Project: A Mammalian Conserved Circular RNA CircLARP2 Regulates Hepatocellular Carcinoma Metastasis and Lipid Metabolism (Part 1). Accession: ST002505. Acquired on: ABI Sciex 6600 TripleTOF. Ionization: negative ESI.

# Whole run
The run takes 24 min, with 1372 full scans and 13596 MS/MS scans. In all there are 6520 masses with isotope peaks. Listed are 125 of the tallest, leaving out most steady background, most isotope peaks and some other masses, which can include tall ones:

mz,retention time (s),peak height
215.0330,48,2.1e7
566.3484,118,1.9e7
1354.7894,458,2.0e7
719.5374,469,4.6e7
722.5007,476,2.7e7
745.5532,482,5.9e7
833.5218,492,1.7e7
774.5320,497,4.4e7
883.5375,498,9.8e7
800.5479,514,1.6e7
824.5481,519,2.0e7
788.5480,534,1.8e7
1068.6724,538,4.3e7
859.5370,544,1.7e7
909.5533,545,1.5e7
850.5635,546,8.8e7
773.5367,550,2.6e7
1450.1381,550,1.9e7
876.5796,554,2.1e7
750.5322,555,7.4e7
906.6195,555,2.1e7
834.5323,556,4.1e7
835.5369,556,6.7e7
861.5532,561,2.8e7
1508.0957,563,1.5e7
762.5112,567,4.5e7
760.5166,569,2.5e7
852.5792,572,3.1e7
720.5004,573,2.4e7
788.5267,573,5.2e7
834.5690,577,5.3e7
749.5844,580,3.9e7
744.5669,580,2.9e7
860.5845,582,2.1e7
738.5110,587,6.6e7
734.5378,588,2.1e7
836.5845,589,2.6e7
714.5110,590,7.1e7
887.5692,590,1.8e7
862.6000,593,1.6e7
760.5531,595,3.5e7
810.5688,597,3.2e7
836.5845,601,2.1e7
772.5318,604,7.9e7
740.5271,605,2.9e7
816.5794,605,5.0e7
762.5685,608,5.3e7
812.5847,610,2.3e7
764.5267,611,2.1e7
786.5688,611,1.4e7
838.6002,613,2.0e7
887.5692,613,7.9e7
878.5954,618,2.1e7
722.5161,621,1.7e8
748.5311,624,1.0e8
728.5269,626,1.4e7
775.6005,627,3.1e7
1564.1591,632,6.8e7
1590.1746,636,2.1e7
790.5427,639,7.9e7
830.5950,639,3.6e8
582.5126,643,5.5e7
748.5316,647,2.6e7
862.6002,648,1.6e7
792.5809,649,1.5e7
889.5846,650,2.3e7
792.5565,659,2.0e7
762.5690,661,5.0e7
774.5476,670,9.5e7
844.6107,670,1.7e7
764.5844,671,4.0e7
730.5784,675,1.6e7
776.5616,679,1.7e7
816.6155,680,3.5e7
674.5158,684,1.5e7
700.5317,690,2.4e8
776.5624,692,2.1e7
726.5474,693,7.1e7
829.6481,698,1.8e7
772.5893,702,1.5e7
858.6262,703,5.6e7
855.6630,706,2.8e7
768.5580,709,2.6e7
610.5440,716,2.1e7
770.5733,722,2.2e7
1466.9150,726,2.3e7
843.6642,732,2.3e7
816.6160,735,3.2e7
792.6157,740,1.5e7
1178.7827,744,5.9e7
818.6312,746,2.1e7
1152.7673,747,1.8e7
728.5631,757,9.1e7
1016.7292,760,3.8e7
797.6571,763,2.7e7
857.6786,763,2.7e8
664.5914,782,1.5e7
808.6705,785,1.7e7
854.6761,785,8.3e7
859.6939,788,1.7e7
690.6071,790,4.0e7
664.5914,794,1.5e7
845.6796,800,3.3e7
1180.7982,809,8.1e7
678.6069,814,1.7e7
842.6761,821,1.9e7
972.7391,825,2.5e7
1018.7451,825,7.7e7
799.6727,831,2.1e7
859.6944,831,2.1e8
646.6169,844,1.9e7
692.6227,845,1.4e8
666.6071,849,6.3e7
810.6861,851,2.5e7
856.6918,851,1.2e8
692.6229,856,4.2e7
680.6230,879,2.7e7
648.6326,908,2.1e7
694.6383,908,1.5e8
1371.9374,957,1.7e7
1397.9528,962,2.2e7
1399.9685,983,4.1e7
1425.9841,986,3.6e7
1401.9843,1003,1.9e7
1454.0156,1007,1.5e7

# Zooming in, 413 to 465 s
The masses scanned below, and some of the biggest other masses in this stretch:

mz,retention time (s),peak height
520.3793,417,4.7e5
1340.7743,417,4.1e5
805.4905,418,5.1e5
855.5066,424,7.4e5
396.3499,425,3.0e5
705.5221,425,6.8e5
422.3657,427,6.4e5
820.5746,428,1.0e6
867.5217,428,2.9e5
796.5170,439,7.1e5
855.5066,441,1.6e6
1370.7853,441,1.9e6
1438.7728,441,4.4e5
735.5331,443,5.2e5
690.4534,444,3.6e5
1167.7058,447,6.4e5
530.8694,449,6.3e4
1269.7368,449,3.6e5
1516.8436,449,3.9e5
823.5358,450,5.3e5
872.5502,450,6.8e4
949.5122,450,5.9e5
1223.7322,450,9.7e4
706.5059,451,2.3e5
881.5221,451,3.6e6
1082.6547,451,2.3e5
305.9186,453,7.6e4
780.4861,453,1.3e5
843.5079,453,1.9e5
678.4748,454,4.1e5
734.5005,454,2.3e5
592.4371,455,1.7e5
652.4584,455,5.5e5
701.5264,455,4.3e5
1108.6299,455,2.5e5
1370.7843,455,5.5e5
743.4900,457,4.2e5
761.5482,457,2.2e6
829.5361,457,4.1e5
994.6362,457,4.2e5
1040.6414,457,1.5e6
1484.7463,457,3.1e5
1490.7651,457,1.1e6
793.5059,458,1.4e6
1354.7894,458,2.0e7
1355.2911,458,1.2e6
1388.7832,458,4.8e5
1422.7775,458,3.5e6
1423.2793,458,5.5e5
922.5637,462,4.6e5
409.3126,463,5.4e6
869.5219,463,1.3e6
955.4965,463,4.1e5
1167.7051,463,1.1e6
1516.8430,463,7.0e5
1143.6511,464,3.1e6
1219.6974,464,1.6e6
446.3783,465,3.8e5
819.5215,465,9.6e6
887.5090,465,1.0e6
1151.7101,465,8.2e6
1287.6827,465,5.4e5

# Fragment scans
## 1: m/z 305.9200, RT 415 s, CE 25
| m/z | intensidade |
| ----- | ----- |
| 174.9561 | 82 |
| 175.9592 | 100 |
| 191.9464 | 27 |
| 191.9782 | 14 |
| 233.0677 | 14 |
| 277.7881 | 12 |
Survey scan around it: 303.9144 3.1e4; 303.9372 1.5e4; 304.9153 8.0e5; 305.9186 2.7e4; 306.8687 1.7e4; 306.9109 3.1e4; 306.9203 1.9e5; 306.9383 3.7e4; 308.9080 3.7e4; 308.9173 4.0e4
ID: Reads as inorganic or metal-containing ion.

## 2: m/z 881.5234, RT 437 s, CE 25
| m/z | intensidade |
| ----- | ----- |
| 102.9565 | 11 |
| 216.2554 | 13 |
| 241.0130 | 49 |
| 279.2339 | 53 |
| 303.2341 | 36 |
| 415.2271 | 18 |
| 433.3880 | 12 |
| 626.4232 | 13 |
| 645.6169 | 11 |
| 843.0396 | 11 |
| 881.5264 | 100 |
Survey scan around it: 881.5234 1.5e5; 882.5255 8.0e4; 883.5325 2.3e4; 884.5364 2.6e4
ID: The fragments point to phosphatidylinositol: PI 18:2_20:4, C47H79O13P, [M-H]-.
Assigned peaks: 241.0130 = C6H10O8P-; 279.2339 = C18H31O2-; 303.2341 = C20H31O2-; 415.2271 = C21H36O6P-; 881.5264 = C47H78O13P- (precursor)

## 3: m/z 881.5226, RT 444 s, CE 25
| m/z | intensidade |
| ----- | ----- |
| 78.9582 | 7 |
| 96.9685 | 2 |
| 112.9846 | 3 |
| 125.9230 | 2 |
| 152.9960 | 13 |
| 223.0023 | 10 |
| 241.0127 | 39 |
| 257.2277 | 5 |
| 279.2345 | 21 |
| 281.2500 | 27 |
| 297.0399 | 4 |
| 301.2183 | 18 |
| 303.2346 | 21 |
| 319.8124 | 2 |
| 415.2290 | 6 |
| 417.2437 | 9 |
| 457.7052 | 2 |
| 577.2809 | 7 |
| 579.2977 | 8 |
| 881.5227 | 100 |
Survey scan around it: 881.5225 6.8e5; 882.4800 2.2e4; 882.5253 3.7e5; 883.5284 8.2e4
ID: Lipid: PI 38:6 (C47H79O13P, [M-H]-).
Assigned peaks: 152.9960 = C3H6O5P-; 223.0023 = C6H8O7P-; 241.0127 = C6H10O8P-; 257.2277 = C19H29-; 279.2345 = C18H31O2-; 281.2500 = C18H33O2-; 297.0399 = C9H14O9P-; 301.2183 = C20H29O2-; 303.2346 = C20H31O2-; 415.2290 = C28H31O3-; 417.2437 = C21H38O6P-; 577.2809 = C27H46O11P-; 881.5227 = C47H78O13P- (precursor)

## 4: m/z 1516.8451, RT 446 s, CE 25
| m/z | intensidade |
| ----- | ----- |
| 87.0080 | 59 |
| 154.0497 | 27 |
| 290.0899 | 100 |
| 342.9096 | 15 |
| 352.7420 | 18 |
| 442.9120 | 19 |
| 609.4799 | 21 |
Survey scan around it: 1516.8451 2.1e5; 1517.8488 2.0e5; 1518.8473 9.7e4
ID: Ion formula probably C71H126N3O31-. A better scan would help confirm this.
Possible structures (probability): GM1 d18:1/16:0, CCCCCCCCCCCCCC=CC(O)C(COC1OC(CO)C(OC2OC(CO)C(OC3OC(CO)C(O)C(OC4OC(CO)C(O)C(O)C4O)C3NC(C)=O)C(OC3(C(=O)O)CC(O)C(NC(C)=O)C(C(O)C(O)CO)O3)C2O)C(O)C1O)NC(=O)CCCCCCCCCCCCCCC as [M-H]-, p=0.18; GM1 d20:0/14:1, CCCCC=CCCCCCCCC(=O)NC(COC1OC(CO)C(OC2OC(CO)C(OC3OC(CO)C(O)C(OC4OC(CO)C(O)C(O)C4O)C3NC(C)=O)C(OC3(C(=O)O)CC(O)C(NC(C)=O)C(C(O)C(O)CO)O3)C2O)C(O)C1O)C(O)CCCCCCCCCCCCCCCCC as [M-H]-, p=0.04; GD3 d18:1/18:0, CCCCCCCCCCCCCC=CC(O)C(COC1OC(CO)C(OC2OC(CO)C(O)C(OC3(C(=O)O)CC(O)C(NC(C)=O)C(C(O)C(CO)OC4(C(=O)O)CC(O)C(NC(C)=O)C(C(O)C(O)CO)O4)O3)C2O)C(O)C1O)NC(=O)CCCCCCCCCCCCCCCCC as [M+HCOO]-, p=0.04; other, p=0.74
Assigned peaks: 290.0899 = C11H16NO8-

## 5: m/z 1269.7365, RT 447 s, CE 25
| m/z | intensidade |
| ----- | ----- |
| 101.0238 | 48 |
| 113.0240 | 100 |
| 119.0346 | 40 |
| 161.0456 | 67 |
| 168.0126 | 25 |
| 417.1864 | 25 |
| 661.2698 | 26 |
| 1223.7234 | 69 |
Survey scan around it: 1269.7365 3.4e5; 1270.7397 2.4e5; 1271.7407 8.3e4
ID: Ion formula probably C61H109N2O25-.
Assigned peaks: 101.0238 = C4H5O3-; 113.0240 = C5H5O3-; 119.0346 = C4H7O4-; 161.0456 = C6H9O5-

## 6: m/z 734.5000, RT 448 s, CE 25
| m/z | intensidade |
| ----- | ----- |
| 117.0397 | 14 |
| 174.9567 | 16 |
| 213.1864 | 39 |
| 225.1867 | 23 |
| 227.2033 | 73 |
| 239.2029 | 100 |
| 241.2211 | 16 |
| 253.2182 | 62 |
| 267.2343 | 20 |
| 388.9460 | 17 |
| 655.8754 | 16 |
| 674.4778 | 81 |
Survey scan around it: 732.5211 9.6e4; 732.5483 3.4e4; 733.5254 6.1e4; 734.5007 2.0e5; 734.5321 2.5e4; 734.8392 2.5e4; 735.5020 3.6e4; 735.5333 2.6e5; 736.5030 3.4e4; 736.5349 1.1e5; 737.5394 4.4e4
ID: PC 29:1, C37H72NO8P, [M+HCOO]-; phosphatidylcholine by its class-specific fragments.
Assigned peaks: 213.1864 = C13H25O2-; 225.1867 = C14H25O2-; 227.2033 = C14H27O2-; 239.2029 = C15H27O2-; 253.2182 = C16H29O2-; 267.2343 = C17H31O2-; 674.4778 = C36H69NO8P-

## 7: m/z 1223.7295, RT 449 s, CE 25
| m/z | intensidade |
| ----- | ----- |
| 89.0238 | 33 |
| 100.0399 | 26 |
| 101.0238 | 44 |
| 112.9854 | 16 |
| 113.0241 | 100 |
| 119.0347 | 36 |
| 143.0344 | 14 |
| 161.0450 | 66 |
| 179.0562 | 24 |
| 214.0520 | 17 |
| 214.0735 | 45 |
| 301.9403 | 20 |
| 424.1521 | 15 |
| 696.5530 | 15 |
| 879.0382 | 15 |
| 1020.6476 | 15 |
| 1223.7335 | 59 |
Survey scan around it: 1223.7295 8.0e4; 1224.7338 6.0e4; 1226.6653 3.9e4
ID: Ion formula probably C60H107N2O23-.
Assigned peaks: 89.0238 = C3H5O3-; 100.0399 = C4H6NO2-; 101.0238 = C4H5O3-; 113.0241 = C5H5O3-; 119.0347 = C4H7O4-; 179.0562 = C6H11O6-; 214.0520 = C12H8NO3-; 214.0735 = C9H12NO5-; 1223.7335 = C60H107N2O23- (precursor)

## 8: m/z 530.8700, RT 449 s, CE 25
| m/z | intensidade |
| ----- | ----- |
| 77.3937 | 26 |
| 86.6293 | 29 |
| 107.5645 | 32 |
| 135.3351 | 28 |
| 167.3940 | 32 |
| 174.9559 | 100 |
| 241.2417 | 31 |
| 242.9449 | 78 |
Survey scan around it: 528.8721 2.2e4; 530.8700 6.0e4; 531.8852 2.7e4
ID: Reads as inorganic or metal-containing ion. A better scan would help confirm this.

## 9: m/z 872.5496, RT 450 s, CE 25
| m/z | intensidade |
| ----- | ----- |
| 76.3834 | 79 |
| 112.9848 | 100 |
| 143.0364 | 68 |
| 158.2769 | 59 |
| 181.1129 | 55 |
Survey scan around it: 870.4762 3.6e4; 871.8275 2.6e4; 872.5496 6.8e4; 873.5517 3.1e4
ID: Ion formula probably C49H79NO10P-. A better scan would help confirm this. Some main peaks are unassigned, so the spectrum may be mixed.

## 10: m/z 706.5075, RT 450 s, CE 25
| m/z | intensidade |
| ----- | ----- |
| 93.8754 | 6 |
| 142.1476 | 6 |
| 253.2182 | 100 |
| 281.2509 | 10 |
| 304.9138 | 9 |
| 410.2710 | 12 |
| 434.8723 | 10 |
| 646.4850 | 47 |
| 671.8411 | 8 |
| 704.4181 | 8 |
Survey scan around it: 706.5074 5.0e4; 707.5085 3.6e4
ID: Probably PC O-28:1, C36H72NO7P, as [M+HCOO]-.
Assigned peaks: 253.2182 = C16H29O2-; 646.4850 = C35H69NO7P-

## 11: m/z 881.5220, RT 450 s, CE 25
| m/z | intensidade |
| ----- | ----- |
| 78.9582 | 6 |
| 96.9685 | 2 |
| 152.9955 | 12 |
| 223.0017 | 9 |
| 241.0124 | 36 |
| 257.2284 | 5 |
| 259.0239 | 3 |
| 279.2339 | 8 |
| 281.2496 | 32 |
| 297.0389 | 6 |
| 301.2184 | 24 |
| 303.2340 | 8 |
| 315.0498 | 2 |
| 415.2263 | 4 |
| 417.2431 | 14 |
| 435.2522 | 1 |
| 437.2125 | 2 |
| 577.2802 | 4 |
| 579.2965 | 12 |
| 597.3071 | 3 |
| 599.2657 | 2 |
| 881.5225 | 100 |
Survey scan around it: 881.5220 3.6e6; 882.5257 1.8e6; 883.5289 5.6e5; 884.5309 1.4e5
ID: The fragments point to phosphatidylinositol: PI 18:1_20:5, C47H79O13P, [M-H]-.
Assigned peaks: 152.9955 = C3H6O5P-; 223.0017 = C6H8O7P-; 241.0124 = C6H10O8P-; 257.2284 = C19H29-; 259.0239 = C6H12O9P-; 279.2339 = C18H31O2-; 281.2496 = C18H33O2-; 297.0389 = C9H14O9P-; 301.2184 = C20H29O2-; 303.2340 = C20H31O2-; 315.0498 = C9H16O10P-; 415.2263 = C21H36O6P-; 417.2431 = C21H38O6P-; 577.2802 = C27H46O11P-; 579.2965 = C27H48O11P-; 597.3071 = C27H50O12P-; 599.2657 = C29H44O11P-; 881.5225 = C47H78O13P- (precursor)

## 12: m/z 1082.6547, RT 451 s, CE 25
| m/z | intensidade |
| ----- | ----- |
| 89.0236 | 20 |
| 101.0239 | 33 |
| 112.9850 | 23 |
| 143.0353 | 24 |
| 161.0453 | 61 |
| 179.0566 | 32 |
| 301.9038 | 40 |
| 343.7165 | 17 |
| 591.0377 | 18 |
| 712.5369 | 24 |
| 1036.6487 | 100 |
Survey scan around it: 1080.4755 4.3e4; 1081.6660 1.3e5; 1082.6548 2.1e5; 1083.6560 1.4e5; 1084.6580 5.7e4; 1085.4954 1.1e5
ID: Precursor loses CH2O2 to 1036.6487.

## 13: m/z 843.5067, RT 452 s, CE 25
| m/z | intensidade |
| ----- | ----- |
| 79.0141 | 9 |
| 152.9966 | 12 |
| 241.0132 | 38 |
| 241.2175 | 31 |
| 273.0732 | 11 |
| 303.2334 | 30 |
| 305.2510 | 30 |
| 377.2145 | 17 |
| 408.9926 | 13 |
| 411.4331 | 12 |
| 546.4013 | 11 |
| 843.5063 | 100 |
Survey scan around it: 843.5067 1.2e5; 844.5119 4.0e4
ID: Lipid: PI 15:0_20:4 (C44H77O13P, [M-H]-).
Assigned peaks: 152.9966 = C3H6O5P-; 241.0132 = C6H10O8P-; 241.2175 = C15H29O2-; 303.2334 = C20H31O2-; 377.2145 = C25H29O3-; 843.5063 = C44H76O13P- (precursor)

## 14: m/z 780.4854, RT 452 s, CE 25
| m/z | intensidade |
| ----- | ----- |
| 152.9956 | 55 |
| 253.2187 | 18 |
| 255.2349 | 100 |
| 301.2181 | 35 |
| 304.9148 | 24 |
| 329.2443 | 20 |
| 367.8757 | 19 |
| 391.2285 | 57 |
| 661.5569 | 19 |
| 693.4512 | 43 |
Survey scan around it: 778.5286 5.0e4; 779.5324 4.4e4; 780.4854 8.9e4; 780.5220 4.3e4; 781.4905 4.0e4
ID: [M-H]- of PS 16:0_20:5, C42H72NO10P (rule-based lipid annotation).
Assigned peaks: 152.9956 = C3H6O5P-; 253.2187 = C16H29O2-; 301.2181 = C20H29O2-; 391.2285 = C26H31O3-; 693.4512 = C39H66O8P-

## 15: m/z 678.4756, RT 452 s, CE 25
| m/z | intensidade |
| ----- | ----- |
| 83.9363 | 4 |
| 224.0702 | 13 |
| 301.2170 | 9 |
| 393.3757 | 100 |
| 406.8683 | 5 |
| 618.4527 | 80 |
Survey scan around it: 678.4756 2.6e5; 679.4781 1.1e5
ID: Tentatively the lipid LPC 26:1 (C34H68NO7P, [M+HCOO]-).
Assigned peaks: 224.0702 = C7H15NO5P-; 393.3757 = C26H49O2-; 618.4527 = C33H65NO7P-

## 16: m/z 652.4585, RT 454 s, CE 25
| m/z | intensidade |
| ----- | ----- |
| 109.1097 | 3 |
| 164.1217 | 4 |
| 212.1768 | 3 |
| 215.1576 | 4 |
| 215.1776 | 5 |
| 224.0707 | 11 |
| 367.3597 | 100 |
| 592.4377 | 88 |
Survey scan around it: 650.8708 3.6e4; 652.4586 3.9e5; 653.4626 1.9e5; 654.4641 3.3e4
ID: Lipid: LPC 24:0 (C32H66NO7P, [M+HCOO]-).
Assigned peaks: 224.0707 = C7H15NO5P-; 367.3597 = C24H47O2-; 592.4377 = C31H63NO7P-

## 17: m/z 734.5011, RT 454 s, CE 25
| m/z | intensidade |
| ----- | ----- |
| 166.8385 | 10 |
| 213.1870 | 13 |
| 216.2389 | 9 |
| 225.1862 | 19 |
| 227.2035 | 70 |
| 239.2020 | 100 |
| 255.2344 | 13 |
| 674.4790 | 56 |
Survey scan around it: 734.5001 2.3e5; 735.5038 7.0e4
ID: Level 3: PC 14:0_15:1 | C37H72NO8P | [M+HCOO]-.
Assigned peaks: 213.1870 = C13H25O2-; 225.1862 = C14H25O2-; 239.2020 = C15H27O2-; 255.2344 = C16H31O2-; 674.4790 = C36H69NO8P-

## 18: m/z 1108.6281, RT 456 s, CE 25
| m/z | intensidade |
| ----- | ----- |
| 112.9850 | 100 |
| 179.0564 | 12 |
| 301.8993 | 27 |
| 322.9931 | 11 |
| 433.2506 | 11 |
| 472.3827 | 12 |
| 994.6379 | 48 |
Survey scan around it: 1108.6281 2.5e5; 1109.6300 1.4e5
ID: Ion formula probably C52H95NNaO22-. Another ion of the same compound would help confirm this.

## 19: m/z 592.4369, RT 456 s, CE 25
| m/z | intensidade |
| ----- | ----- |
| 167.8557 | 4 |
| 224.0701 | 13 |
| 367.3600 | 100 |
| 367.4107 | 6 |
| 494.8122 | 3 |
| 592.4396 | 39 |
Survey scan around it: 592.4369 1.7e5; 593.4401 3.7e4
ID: Elutes with scan 16, whose fragments include this mass, so it may be a piece broken off in the ion source. From this scan alone: Ion formula probably C31H63NO7P-.
Possible structures for C31H64NO7P [M-H]- (probability): CCCCCCCCCCCCCCCCCCCCCCCC(=O)OCC(O)COP(=O)(O)OCCN(C)C, p=0.42; other, p=0.58
Assigned peaks: 224.0701 = C7H15NO5P-; 367.3600 = C24H47O2-; 592.4396 = C31H63NO7P- (precursor)

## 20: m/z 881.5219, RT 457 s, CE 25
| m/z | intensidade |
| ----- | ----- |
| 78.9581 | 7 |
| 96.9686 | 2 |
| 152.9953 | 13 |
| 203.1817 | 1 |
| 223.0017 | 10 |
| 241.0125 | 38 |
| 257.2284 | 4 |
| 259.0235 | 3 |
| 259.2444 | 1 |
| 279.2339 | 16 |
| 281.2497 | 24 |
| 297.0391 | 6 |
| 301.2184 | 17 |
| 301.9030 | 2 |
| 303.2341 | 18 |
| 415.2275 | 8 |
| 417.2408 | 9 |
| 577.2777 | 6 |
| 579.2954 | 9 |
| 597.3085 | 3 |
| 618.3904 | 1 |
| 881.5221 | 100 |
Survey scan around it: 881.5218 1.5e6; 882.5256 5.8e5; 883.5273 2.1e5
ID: [M-H]- of PI 38:6, C47H79O13P (rule-based lipid annotation).
Assigned peaks: 223.0017 = C6H8O7P-; 241.0125 = C6H10O8P-; 257.2284 = C19H29-; 259.0235 = C6H12O9P-; 279.2339 = C18H31O2-; 281.2497 = C18H33O2-; 297.0391 = C9H14O9P-; 301.2184 = C20H29O2-; 303.2341 = C20H31O2-; 415.2275 = C21H36O6P-; 579.2954 = C27H48O11P-; 881.5221 = C47H78O13P- (precursor)

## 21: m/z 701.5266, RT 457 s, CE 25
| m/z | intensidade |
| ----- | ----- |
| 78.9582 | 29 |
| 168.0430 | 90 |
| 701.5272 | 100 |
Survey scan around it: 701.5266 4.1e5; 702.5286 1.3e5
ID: Ion formula probably C38H74N2O7P-. Another ion of the same compound would help confirm this.
Assigned peaks: 168.0430 = C4H11NO4P-; 701.5272 = C38H74N2O7P- (precursor)

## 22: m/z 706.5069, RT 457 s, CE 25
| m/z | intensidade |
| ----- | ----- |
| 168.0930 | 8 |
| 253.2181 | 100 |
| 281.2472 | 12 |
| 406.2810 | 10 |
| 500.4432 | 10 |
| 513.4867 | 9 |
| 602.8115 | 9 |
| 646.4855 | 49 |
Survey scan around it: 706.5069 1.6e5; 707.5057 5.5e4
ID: Ion formula C37H73NO9P-; adduct and structure open. Likely class: Glycerophospholipids.
Assigned peaks: 253.2181 = C16H29O2-; 646.4855 = C35H69NO7P-

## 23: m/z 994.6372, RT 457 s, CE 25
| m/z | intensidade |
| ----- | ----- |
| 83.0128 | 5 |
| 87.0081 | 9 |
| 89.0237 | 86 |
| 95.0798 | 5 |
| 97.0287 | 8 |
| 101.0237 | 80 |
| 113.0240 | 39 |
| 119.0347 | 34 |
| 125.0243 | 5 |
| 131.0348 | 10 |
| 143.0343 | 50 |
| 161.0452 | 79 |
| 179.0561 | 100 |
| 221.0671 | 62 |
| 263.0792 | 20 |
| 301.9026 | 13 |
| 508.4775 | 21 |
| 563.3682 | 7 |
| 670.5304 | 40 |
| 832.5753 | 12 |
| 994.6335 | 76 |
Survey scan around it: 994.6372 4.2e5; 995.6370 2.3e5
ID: Comes out with scan 18, whose fragments include this mass, so it may be a piece formed before the scan. Going by this scan only: Tentatively iGb3Cer d18:1/14:0, CCCCCCCCCCCCCC=CC(O)C(COC1OC(CO)C(OC2OC(CO)C(O)C(OC3OC(CO)C(O)C(O)C3O)C2O)C(O)C1O)NC(=O)CCCCCCCCCCCCC or a related isomer (C50H93NO18, [M-H]-).
Assigned peaks: 87.0081 = C3H3O3-; 113.0240 = C5H5O3-; 119.0347 = C4H7O4-; 125.0243 = C6H5O3-; 131.0348 = C5H7O4-; 161.0452 = C6H9O5-; 179.0561 = C6H11O6-; 221.0671 = C8H13O7-; 670.5304 = C38H72NO8-; 832.5753 = C48H80O11-•; 994.6335 = C50H92NO18- (precursor)

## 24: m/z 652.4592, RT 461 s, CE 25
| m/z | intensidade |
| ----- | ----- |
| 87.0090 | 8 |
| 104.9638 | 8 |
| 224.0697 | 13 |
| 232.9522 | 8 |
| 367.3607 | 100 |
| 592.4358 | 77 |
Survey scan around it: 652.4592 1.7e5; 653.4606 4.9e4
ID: Lipid: LPC 24:0 (C32H66NO7P, [M+HCOO]-).
Assigned peaks: 87.0090 = C3H3O3-; 224.0697 = C7H15NO5P-; 592.4358 = C31H63NO7P-

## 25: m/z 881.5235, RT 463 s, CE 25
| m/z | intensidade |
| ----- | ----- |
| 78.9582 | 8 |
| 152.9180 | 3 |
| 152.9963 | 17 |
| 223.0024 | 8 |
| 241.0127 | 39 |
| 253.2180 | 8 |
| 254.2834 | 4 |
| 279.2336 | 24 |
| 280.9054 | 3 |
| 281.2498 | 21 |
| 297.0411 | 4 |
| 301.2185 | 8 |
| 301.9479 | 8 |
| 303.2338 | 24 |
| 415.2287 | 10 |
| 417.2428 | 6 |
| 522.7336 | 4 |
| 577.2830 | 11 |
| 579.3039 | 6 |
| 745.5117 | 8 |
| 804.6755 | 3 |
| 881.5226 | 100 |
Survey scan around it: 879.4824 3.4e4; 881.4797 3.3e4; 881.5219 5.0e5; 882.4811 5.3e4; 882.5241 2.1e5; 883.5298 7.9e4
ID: Fragments are those of a phosphatidylinositol. Mass fits PI 38:6, C47H79O13P, as [M-H]-.
Assigned peaks: 152.9963 = C3H6O5P-; 223.0024 = C6H8O7P-; 241.0127 = C6H10O8P-; 253.2180 = C16H29O2-; 279.2336 = C18H31O2-; 281.2498 = C18H33O2-; 297.0411 = C16H9O6-; 301.2185 = C20H29O2-; 303.2338 = C20H31O2-; 415.2287 = C28H31O3-; 417.2428 = C21H38O6P-; 881.5226 = C47H78O13P- (precursor)

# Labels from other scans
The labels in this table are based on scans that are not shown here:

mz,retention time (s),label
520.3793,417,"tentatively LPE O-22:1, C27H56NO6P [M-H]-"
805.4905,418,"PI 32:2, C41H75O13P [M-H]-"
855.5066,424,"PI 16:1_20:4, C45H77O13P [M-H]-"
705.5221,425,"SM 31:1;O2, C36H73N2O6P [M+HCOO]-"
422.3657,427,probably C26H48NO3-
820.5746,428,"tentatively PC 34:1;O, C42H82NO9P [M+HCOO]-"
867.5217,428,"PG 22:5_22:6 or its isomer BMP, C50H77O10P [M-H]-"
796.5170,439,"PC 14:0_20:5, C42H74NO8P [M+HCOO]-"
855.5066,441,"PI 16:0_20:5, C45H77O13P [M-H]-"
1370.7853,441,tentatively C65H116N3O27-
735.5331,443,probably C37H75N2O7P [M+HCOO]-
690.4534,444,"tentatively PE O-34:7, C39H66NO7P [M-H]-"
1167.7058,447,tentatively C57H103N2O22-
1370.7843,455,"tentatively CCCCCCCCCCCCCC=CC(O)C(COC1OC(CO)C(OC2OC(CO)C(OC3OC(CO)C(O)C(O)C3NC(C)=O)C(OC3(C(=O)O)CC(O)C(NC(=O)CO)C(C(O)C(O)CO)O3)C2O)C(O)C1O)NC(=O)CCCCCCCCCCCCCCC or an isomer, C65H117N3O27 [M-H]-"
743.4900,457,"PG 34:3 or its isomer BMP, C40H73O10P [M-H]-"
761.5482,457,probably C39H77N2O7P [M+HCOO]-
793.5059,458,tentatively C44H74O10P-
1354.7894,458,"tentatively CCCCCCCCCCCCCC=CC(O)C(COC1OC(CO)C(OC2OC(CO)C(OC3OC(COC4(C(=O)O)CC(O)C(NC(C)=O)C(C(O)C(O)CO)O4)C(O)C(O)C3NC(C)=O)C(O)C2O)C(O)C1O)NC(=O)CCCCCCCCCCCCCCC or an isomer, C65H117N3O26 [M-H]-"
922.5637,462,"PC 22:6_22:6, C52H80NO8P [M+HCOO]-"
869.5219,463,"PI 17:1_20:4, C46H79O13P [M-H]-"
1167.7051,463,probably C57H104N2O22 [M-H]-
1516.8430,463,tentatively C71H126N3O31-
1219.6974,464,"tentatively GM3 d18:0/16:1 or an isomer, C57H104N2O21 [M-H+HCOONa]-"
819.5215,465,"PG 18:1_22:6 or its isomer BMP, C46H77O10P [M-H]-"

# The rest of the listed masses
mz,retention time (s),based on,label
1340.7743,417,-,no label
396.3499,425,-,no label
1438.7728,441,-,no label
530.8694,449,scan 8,probably an inorganic or metal-containing ion
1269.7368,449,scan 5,tentatively C61H109N2O25-
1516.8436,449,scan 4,tentatively C71H126N3O31-
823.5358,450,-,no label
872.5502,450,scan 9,tentatively C49H79NO10P- (the spectrum may be mixed)
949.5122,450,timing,probably [M-H+HCOONa]- of the molecule that gives 881.5221 (PI 18:2_20:4)
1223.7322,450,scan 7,tentatively C60H107N2O23-
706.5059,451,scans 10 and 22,"likely PC O-28:1, C36H72NO7P [M+HCOO]-"
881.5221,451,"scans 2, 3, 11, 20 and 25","PI 18:2_20:4, C47H79O13P [M-H]-"
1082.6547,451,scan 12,no label
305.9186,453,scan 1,probably an inorganic or metal-containing ion
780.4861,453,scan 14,"PS 16:0_20:5, C42H72NO10P [M-H]-"
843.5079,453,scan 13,"PI 15:0_20:4, C44H77O13P [M-H]-"
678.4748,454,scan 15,"tentatively LPC 26:1, C34H68NO7P [M+HCOO]-"
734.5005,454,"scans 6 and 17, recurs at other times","PC 29:1, C37H72NO8P [M+HCOO]- (perhaps background, or a peak's tail)"
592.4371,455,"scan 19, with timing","C31H63NO7P-, probably an in-source fragment of the molecule that gives 652.4584 (LPC 24:0)"
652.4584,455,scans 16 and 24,"LPC 24:0, C32H66NO7P [M+HCOO]-"
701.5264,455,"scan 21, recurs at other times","tentatively C38H74N2O7P- (perhaps background, or a peak's tail)"
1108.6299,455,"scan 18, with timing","tentatively C52H95NNaO22-, though it may just be [M+CF3COO]- of the molecule that gives 994.6362 (tentatively iGb3Cer d18:1/14:0 or an isomer)"
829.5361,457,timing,probably [M+HCOO+HCOONa]- of the molecule that gives 761.5482 (C39H77N2O7P)
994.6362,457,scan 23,"tentatively iGb3Cer d18:1/14:0 or an isomer, C50H93NO18 [M-H]-"
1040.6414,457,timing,probably [M+HCOO]- of the molecule that gives 994.6362 (tentatively iGb3Cer d18:1/14:0 or an isomer)
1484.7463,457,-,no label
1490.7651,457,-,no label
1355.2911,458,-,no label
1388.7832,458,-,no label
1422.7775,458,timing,probably [M-H+HCOONa]- of the molecule that gives 1354.7894 (C65H117N3O26)
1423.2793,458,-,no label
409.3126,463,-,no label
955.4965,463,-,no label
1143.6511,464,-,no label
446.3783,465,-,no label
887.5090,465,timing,probably [M-H+HCOONa]- of the molecule that gives 819.5215 (PG 18:1_22:6 or its isomer BMP)
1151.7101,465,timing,probably [M-H]- of the molecule that gives 1219.6974 (tentatively GM3 d18:0/16:1 or an isomer)
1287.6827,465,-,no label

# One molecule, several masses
- At 451 s, 2 masses probably come from one molecule, PI 18:2_20:4 (C47H79O13P): 881.5221 [M-H]- and 949.5122 [M-H+HCOONa]-.
- At 455 s, 2 masses probably come from one molecule, LPC 24:0 (C32H66NO7P): 652.4584 [M+HCOO]- and 592.4371 fragment.
- At 457 s, 2 masses probably come from one molecule, tentatively iGb3Cer d18:1/14:0 or an isomer (C50H93NO18): 994.6362 [M-H]- and 1040.6414 [M+HCOO]-.
- At 457 s, 2 masses probably come from one molecule, C39H77N2O7P: 761.5482 [M+HCOO]- and 829.5361 [M+HCOO+HCOONa]-.
- At 458 s, 2 masses probably come from one molecule, tentatively CCCCCCCCCCCCCC=CC(O)C(COC1OC(CO)C(OC2OC(CO)C(OC3OC(COC4(C(=O)O)CC(O)C(NC(C)=O)C(C(O)C(O)CO)O4)C(O)C(O)C3NC(C)=O)C(O)C2O)C(O)C1O)NC(=O)CCCCCCCCCCCCCCC or an isomer (C65H117N3O26): 1354.7894 [M-H]- and 1422.7775 [M-H+HCOONa]-.
- At 464 s, 2 masses probably come from one molecule, tentatively GM3 d18:0/16:1 or an isomer (C57H104N2O21): 1219.6974 [M-H+HCOONa]- and 1151.7101 [M-H]-.
- At 465 s, 2 masses probably come from one molecule, PG 18:1_22:6 or its isomer BMP (C46H77O10P): 819.5215 [M-H]- and 887.5090 [M-H+HCOONa]-.